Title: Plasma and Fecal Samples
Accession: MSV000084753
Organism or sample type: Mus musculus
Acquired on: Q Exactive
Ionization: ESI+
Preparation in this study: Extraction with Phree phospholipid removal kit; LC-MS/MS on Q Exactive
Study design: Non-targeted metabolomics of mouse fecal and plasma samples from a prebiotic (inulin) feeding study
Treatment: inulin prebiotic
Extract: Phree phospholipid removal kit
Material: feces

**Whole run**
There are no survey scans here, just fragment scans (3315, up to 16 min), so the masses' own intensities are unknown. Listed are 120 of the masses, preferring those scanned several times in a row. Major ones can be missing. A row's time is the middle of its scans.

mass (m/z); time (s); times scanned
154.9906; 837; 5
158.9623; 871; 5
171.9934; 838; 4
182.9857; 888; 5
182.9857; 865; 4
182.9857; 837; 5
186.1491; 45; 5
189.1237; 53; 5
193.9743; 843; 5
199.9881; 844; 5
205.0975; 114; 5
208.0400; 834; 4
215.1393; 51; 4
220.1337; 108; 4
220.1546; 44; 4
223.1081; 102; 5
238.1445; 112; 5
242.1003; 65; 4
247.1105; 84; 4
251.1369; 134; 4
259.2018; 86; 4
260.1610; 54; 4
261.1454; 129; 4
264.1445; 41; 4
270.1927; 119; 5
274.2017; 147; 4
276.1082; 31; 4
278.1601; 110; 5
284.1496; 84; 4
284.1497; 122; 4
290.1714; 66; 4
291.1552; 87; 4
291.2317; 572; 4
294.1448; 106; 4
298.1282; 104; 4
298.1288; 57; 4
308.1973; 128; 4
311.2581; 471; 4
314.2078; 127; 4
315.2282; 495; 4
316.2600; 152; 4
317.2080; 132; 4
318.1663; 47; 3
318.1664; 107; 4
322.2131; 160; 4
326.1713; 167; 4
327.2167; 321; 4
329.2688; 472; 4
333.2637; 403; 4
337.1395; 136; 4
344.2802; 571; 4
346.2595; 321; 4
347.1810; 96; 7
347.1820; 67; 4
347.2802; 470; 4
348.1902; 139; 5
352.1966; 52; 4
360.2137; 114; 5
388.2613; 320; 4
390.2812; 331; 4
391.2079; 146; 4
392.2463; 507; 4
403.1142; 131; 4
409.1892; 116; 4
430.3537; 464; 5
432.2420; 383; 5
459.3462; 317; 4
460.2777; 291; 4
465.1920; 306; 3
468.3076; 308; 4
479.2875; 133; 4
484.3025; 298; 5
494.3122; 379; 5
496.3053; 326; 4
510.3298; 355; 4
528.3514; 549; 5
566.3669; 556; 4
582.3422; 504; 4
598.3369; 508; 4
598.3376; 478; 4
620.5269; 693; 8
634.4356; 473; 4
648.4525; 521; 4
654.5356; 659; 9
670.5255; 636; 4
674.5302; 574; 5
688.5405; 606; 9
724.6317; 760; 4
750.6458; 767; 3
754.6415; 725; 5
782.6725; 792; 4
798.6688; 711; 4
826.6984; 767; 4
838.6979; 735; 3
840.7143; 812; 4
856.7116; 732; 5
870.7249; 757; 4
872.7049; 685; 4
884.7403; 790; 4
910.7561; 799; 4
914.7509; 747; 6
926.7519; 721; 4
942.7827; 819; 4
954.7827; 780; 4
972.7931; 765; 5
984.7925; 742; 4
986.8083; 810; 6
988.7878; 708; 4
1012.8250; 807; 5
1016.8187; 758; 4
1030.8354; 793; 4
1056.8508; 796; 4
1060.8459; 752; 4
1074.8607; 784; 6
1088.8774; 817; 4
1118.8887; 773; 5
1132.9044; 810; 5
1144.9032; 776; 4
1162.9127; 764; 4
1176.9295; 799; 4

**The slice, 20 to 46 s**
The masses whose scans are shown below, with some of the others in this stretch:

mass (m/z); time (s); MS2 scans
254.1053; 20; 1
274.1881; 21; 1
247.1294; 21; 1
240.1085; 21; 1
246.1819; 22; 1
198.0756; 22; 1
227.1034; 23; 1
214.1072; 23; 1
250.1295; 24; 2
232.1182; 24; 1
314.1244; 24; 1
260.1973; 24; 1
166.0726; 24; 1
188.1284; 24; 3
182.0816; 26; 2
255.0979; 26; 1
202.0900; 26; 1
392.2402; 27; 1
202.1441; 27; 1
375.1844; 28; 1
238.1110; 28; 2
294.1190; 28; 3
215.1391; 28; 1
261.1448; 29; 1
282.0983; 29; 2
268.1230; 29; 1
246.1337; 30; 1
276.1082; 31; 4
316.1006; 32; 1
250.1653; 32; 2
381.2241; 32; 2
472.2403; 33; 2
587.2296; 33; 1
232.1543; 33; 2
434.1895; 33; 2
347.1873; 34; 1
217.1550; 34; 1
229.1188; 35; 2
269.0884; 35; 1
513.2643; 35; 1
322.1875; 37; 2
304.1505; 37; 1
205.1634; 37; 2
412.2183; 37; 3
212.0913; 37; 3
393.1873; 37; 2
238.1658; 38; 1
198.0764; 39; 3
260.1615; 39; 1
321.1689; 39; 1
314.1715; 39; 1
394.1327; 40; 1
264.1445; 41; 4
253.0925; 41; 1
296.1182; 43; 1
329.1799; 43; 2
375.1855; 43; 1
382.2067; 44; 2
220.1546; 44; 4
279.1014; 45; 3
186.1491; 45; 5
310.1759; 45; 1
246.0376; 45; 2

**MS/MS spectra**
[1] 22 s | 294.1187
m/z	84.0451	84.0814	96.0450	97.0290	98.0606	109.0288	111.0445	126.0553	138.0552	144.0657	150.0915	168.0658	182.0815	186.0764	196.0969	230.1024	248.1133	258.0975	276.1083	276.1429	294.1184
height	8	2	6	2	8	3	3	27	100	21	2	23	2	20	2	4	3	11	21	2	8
Assigned product ions: 276.1083 C11H18NO7+, 168.0658 C8H10NO3+, 138.0552 C7H8NO2+, 126.0553 C6H8NO2+. Ion C11H20NO8+, likely [M+H]+ of C11H19NO8; structure open.
Candidates for C11H19NO8 [M+H]+, with the chance of each: 0.26 N-Acetylmuramic Acid, CC(=O)NC1C(O)OC(CO)C(O)C1OC(C)C(=O)O; 0.04 CC(=O)NC1C(O)OC(CO)C(O)C1OC(=O)C(C)O; 0.03 CC(=O)N(C(=O)C(C)O)C1C(O)OC(CO)C(O)C1O (in silico); 0.67 other

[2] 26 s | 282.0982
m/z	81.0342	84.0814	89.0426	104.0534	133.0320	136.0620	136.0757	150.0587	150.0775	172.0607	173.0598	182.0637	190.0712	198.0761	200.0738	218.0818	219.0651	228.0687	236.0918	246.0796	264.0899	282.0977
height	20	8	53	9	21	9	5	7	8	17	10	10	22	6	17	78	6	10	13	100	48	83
Losses from the precursor: CH2O2 + H2O to 218.0818. Peaks explained: 236.0918 C12H14NO4+, 218.0818 C12H12NO3+, 190.0712 C7H12NO5+, 173.0598 C11H9O2+, 172.0607 C7H10NO4+, 81.0342 C5H5O+. Ion formula probably C13H16NO6+.

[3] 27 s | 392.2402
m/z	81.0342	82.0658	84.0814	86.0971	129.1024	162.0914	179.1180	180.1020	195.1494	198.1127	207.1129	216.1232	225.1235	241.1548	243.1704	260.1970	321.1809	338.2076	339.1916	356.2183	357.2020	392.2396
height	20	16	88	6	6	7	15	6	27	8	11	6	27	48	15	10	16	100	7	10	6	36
Candidate ion formulas, none certain: C17H34N3O7+, score 0.71. The first would be C17H33N3O7 as [M+H]+. Assuming C17H34N3O7+: fragments: 338.2076 C17H28N3O4+, 241.1548 C12H21N2O3+, 195.1494 C11H19N2O+, 84.0814 C5H10N+.

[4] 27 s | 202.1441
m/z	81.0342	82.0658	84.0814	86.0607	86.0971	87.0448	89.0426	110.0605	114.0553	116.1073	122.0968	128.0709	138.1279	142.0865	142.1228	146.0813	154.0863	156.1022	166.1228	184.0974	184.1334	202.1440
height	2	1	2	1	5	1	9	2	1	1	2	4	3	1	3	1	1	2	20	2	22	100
Losses from the precursor: H2O to 184.1334, 2 H2O to 166.1228, C2H4O2 to 142.1228, CH2O2 + H2O to 138.1279. Assigned product ions: 184.1334 C10H18NO2+, 166.1228 C10H16NO+, 142.1228 C8H16NO+, 138.1279 C9H16N+, 128.0709 C6H10NO2+, 86.0971 C5H12N+. Ion formula probably C10H20NO3+.

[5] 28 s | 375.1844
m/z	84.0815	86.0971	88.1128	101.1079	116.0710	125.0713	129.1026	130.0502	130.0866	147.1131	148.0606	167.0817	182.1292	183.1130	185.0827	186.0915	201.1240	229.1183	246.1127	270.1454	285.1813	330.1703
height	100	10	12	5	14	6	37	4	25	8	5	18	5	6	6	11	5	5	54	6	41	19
Fragments with one fitting formula: 130.0866 C6H12NO2+, 129.1026 C6H13N2O+, 116.0710 C5H10NO2+, 88.1128 C5H14N+, 84.0815 C5H10N+. Possible markers: 84.0815 (lysine or pipecolate immonium).

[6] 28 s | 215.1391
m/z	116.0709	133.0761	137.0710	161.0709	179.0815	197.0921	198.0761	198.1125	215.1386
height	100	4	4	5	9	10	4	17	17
Assigned product ions: 198.1125 C10H16NO3+, 116.0709 C5H10NO2+. The ion is C10H19N2O3+. Class: Carboxylic acids and derivatives.

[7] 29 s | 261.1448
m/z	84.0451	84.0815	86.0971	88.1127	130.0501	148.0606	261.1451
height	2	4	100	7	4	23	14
Fragment formulas: 148.0606 C5H10NO4+, 130.0501 C5H8NO3+, 86.0971 C5H12N+, 84.0815 C5H10N+. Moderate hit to Leu-Glu, CC(C)CC(N)C(=O)NC(CCC(=O)O)C(=O)O; C11H20N2O5 as [M+H]+. The formula is firmer than the structure. The isomer Isoleucylglutamate (CCC(C)C(N)C(=O)NC(CCC(=O)O)C(=O)O) fits about as well. (Organic acids and derivatives > Carboxylic acids and derivatives)

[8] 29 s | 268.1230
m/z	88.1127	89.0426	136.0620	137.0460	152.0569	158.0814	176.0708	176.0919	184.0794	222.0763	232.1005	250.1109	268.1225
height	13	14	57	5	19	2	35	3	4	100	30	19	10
Fragments with one fitting formula: 137.0460 C5H5N4O+, 136.0620 C5H6N5+, 88.1127 C5H14N+. Possible markers: 136.0620 (protonated adenine).

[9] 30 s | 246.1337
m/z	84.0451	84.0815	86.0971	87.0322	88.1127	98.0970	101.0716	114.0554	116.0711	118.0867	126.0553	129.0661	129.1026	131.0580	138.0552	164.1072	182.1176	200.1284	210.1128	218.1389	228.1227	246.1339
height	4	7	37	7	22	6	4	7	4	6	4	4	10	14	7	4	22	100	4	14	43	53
Fragment formulas: 228.1227 C11H18NO4+, 218.1389 C10H20NO4+, 200.1284 C10H18NO3+, 182.1176 C10H16NO2+, 88.1127 C5H14N+, 86.0971 C5H12N+. The ion is C11H20NO5+. Class: Carboxylic acids and derivatives.

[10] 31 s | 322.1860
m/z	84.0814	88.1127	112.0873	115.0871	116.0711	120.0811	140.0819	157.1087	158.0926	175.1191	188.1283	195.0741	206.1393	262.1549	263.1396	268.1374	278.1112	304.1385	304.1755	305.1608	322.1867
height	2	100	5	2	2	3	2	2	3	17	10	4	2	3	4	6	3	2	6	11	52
Losses from the precursor: NH3 to 305.1608. Candidate ion formulas, none certain: C14H28NO7+, score 0.94. Assuming C14H28NO7+: fragments: 305.1608 C14H25O7+, 188.1283 C9H18NO3+, 88.1127 C5H14N+.

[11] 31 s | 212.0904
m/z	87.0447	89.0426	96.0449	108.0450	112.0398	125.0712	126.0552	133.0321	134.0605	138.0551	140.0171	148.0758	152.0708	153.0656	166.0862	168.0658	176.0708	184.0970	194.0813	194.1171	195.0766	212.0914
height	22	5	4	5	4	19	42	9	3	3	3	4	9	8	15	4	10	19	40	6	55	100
Losses from the precursor: H2O to 194.0813, CH2O2 to 166.0862. Fragments with one fitting formula: 152.0708 C8H10NO2+, 126.0552 C6H8NO2+, 108.0450 C6H6NO+, 96.0449 C5H6NO+, 87.0447 C4H7O2+.

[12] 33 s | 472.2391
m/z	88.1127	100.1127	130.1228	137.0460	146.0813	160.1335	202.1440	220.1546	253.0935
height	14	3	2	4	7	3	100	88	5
Candidate ion formulas, none certain: C19H38NO12+, score 0.84. Assuming C19H38NO12+: fragment formulas: 220.1546 C10H22NO4+, 202.1440 C10H20NO3+.

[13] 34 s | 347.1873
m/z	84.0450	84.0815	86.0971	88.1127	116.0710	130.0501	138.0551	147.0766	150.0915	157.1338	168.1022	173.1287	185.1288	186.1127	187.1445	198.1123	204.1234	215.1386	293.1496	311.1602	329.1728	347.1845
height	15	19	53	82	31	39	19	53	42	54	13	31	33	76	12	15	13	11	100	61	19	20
Fragments with one fitting formula: 157.1338 C8H17N2O+, 150.0915 C9H12NO+, 147.0766 C5H11N2O3+, 88.1127 C5H14N+, 86.0971 C5H12N+. Possible markers: 86.0971 (leucine or isoleucine immonium).

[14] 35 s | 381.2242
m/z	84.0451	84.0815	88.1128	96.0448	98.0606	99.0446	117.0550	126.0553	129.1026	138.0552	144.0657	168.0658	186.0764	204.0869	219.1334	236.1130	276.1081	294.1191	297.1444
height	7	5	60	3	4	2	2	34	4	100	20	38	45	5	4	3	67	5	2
Fragments with one fitting formula: 168.0658 C8H10NO3+, 144.0657 C6H10NO3+, 138.0552 C7H8NO2+, 126.0553 C6H8NO2+, 88.1128 C5H14N+.

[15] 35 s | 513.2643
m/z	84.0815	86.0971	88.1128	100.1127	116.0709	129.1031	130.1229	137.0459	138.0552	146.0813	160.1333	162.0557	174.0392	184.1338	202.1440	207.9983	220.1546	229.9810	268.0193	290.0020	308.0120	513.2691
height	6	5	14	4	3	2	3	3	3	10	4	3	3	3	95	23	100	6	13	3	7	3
Fragments with one fitting formula: 146.0813 C6H12NO3+, 88.1128 C5H14N+, 84.0815 C5H10N+.

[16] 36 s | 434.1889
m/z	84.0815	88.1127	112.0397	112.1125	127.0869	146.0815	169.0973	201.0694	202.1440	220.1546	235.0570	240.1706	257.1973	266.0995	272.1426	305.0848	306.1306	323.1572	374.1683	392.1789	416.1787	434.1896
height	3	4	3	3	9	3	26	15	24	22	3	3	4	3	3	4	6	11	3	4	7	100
Losses from the precursor: H2O to 416.1787, C2H2O to 392.1789, C2H4O2 to 374.1683. Ion C17H32N5O4S2+, likely [M+H]+ of C17H31N5O4S2; structure open. This scan alone may not settle the call.

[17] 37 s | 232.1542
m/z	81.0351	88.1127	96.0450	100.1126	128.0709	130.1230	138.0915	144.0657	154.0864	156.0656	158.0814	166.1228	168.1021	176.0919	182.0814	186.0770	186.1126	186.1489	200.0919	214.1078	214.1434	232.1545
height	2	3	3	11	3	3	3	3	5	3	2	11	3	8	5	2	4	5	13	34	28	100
Losses from the precursor: H2O to 214.1434, CH2O2 to 186.1489, C4H8 to 176.0919, C5H8O4 to 100.1126. Fragment formulas: 214.1434 C11H20NO3+, 166.1228 C10H16NO+. The ion is C11H22NO4+.

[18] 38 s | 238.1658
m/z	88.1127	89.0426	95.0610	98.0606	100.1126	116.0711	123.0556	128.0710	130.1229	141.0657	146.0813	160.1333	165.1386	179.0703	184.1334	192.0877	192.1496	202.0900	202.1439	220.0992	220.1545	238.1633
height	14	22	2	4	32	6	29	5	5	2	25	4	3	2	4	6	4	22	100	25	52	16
Losses from the precursor: H2O to 220.1545, 2 H2O to 202.1439. Ion formula probably C10H24NO5+. This ion alone may not settle the call.

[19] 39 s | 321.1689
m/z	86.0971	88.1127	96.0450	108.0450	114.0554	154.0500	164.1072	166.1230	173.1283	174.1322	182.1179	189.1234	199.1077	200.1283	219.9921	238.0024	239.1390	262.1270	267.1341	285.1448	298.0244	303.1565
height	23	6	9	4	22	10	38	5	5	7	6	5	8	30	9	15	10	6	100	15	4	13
Fragments with one fitting formula: 164.1072 C10H14NO+, 114.0554 C5H8NO2+, 96.0450 C5H6NO+, 88.1127 C5H14N+, 86.0971 C5H12N+. Possible markers: 86.0971 (leucine or isoleucine immonium).

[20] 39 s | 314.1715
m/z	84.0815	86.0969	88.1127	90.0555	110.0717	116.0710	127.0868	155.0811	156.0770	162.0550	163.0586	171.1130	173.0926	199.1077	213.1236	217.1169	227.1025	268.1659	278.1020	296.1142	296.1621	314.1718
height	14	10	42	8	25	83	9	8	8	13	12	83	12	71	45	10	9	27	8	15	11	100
Losses from the precursor: H2O to 296.1621, CH2O2 to 268.1659. Fragments: 268.1659 C13H22N3O3+, 213.1236 C10H17N2O3+, 199.1077 C9H15N2O3+, 171.1130 C8H15N2O2+, 116.0710 C5H10NO2+, 88.1127 C5H14N+. [M+H]+ of C14H23N3O5; a weak lead is Thr-Pro-Pro, CC(O)C(N)C(=O)N1CCCC1C(=O)N1CCCC1C(=O)O or something close to it.
Candidates for C14H23N3O5 [M+H]+, with the chance of each: 0.41 Thr-Pro-Pro, CC(O)C(N)C(=O)N1CCCC1C(=O)N1CCCC1C(=O)O; 0.04 Pro-Thr-Pro, CC(O)C(NC(=O)C1CCCN1)C(=O)N1CCCC1C(=O)O; 0.55 other

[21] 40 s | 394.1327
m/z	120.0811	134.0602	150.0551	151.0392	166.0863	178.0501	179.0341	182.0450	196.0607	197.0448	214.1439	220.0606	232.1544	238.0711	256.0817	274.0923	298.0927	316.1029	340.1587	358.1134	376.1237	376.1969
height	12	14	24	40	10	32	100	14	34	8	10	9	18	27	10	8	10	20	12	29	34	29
Losses from the precursor: H2O to 376.1237. Fragment formulas: 179.0341 C9H7O4+, 151.0392 C8H7O3+. [M+H]+ of C15H23NO11; a weak lead is CC(=O)NC1C(O)CC(O)(C(=O)O)OC1C(OC(C)=O)C(O)COC(C)=O or something close to it.
Candidates for C15H23NO11 [M+H]+, with the chance of each: 0.31 CC(=O)NC1C(O)CC(O)(C(=O)O)OC1C(OC(C)=O)C(O)COC(C)=O; 0.14 CC(=O)NC1C(O)CC(O)(C(=O)O)OC1C(O)C(COC(C)=O)OC(C)=O; 0.06 CC(=O)NC(C(O)CC(=O)C(=O)O)C(O)C(OC(C)=O)C(O)COC(C)=O; 0.04 CC(=O)NC(C(O)CC(=O)C(=O)O)C(O)C(O)C(COC(C)=O)OC(C)=O; 0.45 other

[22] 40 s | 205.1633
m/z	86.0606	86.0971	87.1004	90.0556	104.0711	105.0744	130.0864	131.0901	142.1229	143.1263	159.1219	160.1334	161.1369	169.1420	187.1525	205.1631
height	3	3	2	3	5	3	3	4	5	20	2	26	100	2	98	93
Losses from the precursor: H2O to 187.1525. The ion is C10H22NO3+. What was isolated is the M+1 isotope of that ion.

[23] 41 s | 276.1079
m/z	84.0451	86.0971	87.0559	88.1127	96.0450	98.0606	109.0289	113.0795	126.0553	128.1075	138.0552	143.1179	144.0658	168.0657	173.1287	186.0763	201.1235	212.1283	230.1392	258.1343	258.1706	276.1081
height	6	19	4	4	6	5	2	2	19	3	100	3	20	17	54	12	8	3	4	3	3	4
This mass peaks at the same time as that of scan 1, and together they fit one molecule, C11H19NO8, as [M+H]+ there and [M+H-H2O]+ here. Losses from the precursor: C5H8O4 to 144.0658. Assigned ions: 144.0658 C6H10NO3+, 138.0552 C7H8NO2+, 126.0553 C6H8NO2+. [M+H-H2O]+ of C11H19NO8, probably N-Acetylmuramic Acid, CC(=O)NC1C(O)OC(CO)C(O)C1OC(C)C(=O)O. Class: Organooxygen compounds.
Candidates, with the chance of each: 0.73 N-Acetylmuramic Acid, CC(=O)NC1C(O)OC(CO)C(O)C1OC(C)C(=O)O as [M+H-H2O]+; 0.13 CC(O)=NC1C2OCC(O2)C(O)C1OC(C)C(=O)O as [M+H]+; 0.14 other

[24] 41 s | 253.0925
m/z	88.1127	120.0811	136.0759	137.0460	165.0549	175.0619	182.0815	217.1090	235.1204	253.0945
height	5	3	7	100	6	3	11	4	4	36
Peaks explained: 182.0815 C9H12NO3+, 137.0460 C5H5N4O+, 136.0759 C8H10NO+. [M+H]+ of C10H12N4O4, probably Deoxyinosine, O=c1[nH]cnc2c1ncn2C1CC(O)C(CO)O1. Class: Purine nucleosides.
Candidates for C10H12N4O4 [M+H]+, with the chance of each: 0.73 Deoxyinosine, O=c1[nH]cnc2c1ncn2C1CC(O)C(CO)O1; 0.27 other

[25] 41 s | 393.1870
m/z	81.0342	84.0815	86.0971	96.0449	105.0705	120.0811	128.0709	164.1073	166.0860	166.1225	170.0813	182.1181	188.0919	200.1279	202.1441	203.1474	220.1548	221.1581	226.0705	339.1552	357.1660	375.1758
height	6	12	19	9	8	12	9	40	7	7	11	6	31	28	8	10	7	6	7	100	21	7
Losses from the precursor: 2 H2O to 357.1660, 3 H2O to 339.1552. Fragment formulas: 339.1552 C16H23N2O6+, 188.0919 C8H14NO4+, 164.1073 C10H14NO+. Ion formula probably C16H29N2O9+.
Candidates for C16H28N2O9 [M+H]+, with the chance of each: 0.12 CC(C)CC(NCC1(O)OCC(O)C1O)C(=O)NC(CCC(=O)O)C(=O)O (in silico); 0.88 other

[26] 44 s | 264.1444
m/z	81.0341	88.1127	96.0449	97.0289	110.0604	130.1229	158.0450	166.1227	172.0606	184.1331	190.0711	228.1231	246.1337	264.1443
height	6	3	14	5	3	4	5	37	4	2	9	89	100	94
Losses from the precursor: H2O to 246.1337, 2 H2O to 228.1231. Fragments: 246.1337 C11H20NO5+, 228.1231 C11H18NO4+. [M+H]+ of C11H21NO6; a weak lead is 3,4,5,6-tetrahydroxy-N-(3-methylbutyl)oxane-2-carboxamide, CC(C)CCNC(=O)C1OC(O)C(O)C(O)C1O or something close to it. Class: Organooxygen compounds.

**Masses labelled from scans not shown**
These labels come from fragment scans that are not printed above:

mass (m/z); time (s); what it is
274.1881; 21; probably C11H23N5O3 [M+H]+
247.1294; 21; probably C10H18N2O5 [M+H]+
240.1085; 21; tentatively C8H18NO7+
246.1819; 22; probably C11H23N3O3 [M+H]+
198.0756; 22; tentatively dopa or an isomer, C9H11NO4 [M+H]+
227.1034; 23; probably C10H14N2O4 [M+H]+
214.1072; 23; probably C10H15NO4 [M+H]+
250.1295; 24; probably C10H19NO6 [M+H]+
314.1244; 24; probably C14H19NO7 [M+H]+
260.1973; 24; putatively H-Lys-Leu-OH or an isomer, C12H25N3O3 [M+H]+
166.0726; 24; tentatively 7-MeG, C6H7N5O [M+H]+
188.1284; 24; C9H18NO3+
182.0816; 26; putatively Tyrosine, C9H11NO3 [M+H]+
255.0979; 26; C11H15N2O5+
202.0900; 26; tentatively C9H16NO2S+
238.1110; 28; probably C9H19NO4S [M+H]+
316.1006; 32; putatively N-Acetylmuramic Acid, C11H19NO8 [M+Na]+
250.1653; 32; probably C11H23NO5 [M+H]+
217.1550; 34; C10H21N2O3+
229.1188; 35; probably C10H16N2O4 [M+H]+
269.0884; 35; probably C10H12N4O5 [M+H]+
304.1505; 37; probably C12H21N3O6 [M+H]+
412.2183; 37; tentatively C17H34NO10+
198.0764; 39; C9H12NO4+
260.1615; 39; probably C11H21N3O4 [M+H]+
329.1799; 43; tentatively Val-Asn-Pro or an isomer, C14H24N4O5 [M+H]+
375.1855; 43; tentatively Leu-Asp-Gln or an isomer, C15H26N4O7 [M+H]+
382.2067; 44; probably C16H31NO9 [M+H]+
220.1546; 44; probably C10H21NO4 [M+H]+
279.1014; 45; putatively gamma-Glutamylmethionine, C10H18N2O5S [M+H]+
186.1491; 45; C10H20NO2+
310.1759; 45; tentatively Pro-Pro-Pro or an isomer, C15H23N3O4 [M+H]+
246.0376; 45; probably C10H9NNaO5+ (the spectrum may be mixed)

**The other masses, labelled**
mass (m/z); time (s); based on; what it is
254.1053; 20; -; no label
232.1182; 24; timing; probably [M+H-H2O]+ of the molecule that gives 250.1295 (C10H19NO6)
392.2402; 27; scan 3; no label
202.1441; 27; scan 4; tentatively C10H20NO3+
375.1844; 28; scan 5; no label
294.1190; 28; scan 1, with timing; probably [M+H]+ of the molecule that gives 316.1006 (putatively N-Acetylmuramic Acid)
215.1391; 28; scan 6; C10H19N2O3+
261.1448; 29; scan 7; tentatively Leu-Glu or an isomer, C11H20N2O5 [M+H]+
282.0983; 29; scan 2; tentatively C13H16NO6+
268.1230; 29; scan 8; no label
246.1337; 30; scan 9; C11H20NO5+
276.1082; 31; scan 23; likely N-Acetylmuramic Acid, C11H19NO8 [M+H-H2O]+
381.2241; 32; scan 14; no label
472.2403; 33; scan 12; no label
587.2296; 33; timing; probably [2M+H]+ of the molecule that gives 276.1082 (likely N-Acetylmuramic Acid)
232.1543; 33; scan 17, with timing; probably [M+H-H2O]+ of the molecule that gives 250.1653 (C11H23NO5)
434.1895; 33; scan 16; probably C17H31N5O4S2 [M+H]+
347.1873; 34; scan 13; no label
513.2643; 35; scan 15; no label
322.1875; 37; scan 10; no label
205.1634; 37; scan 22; perhaps an isotope peak of C10H22NO3+
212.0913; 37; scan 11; no label
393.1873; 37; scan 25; tentatively C16H29N2O9+
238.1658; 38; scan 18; tentatively C10H24NO5+
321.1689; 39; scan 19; no label
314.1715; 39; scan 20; tentatively Thr-Pro-Pro or an isomer, C14H23N3O5 [M+H]+
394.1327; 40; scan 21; tentatively CC(=O)NC1C(O)CC(O)(C(=O)O)OC1C(OC(C)=O)C(O)COC(C)=O or an isomer, C15H23NO11 [M+H]+
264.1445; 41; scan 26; tentatively 3,4,5,6-tetrahydroxy-N-(3-methylbutyl)oxane-2-carboxamide or an isomer, C11H21NO6 [M+H]+
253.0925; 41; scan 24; likely Deoxyinosine, C10H12N4O4 [M+H]+
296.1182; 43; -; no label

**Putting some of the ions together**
- At 24 s, 2 masses probably come from one molecule, C10H19NO6: 250.1295 [M+H]+ and 232.1182 [M+H-H2O]+.
- At 31 s, 2 masses probably come from one molecule, likely N-Acetylmuramic Acid (C11H19NO8): 276.1082 [M+H-H2O]+ and 587.2296 [2M+H]+.
- At 32 s, 2 masses probably come from one molecule, putatively N-Acetylmuramic Acid (C11H19NO8): 316.1006 [M+Na]+ and 294.1190 [M+H]+.
- At 32 s, 2 masses probably come from one molecule, C11H23NO5: 250.1653 [M+H]+ and 232.1543 [M+H-H2O]+.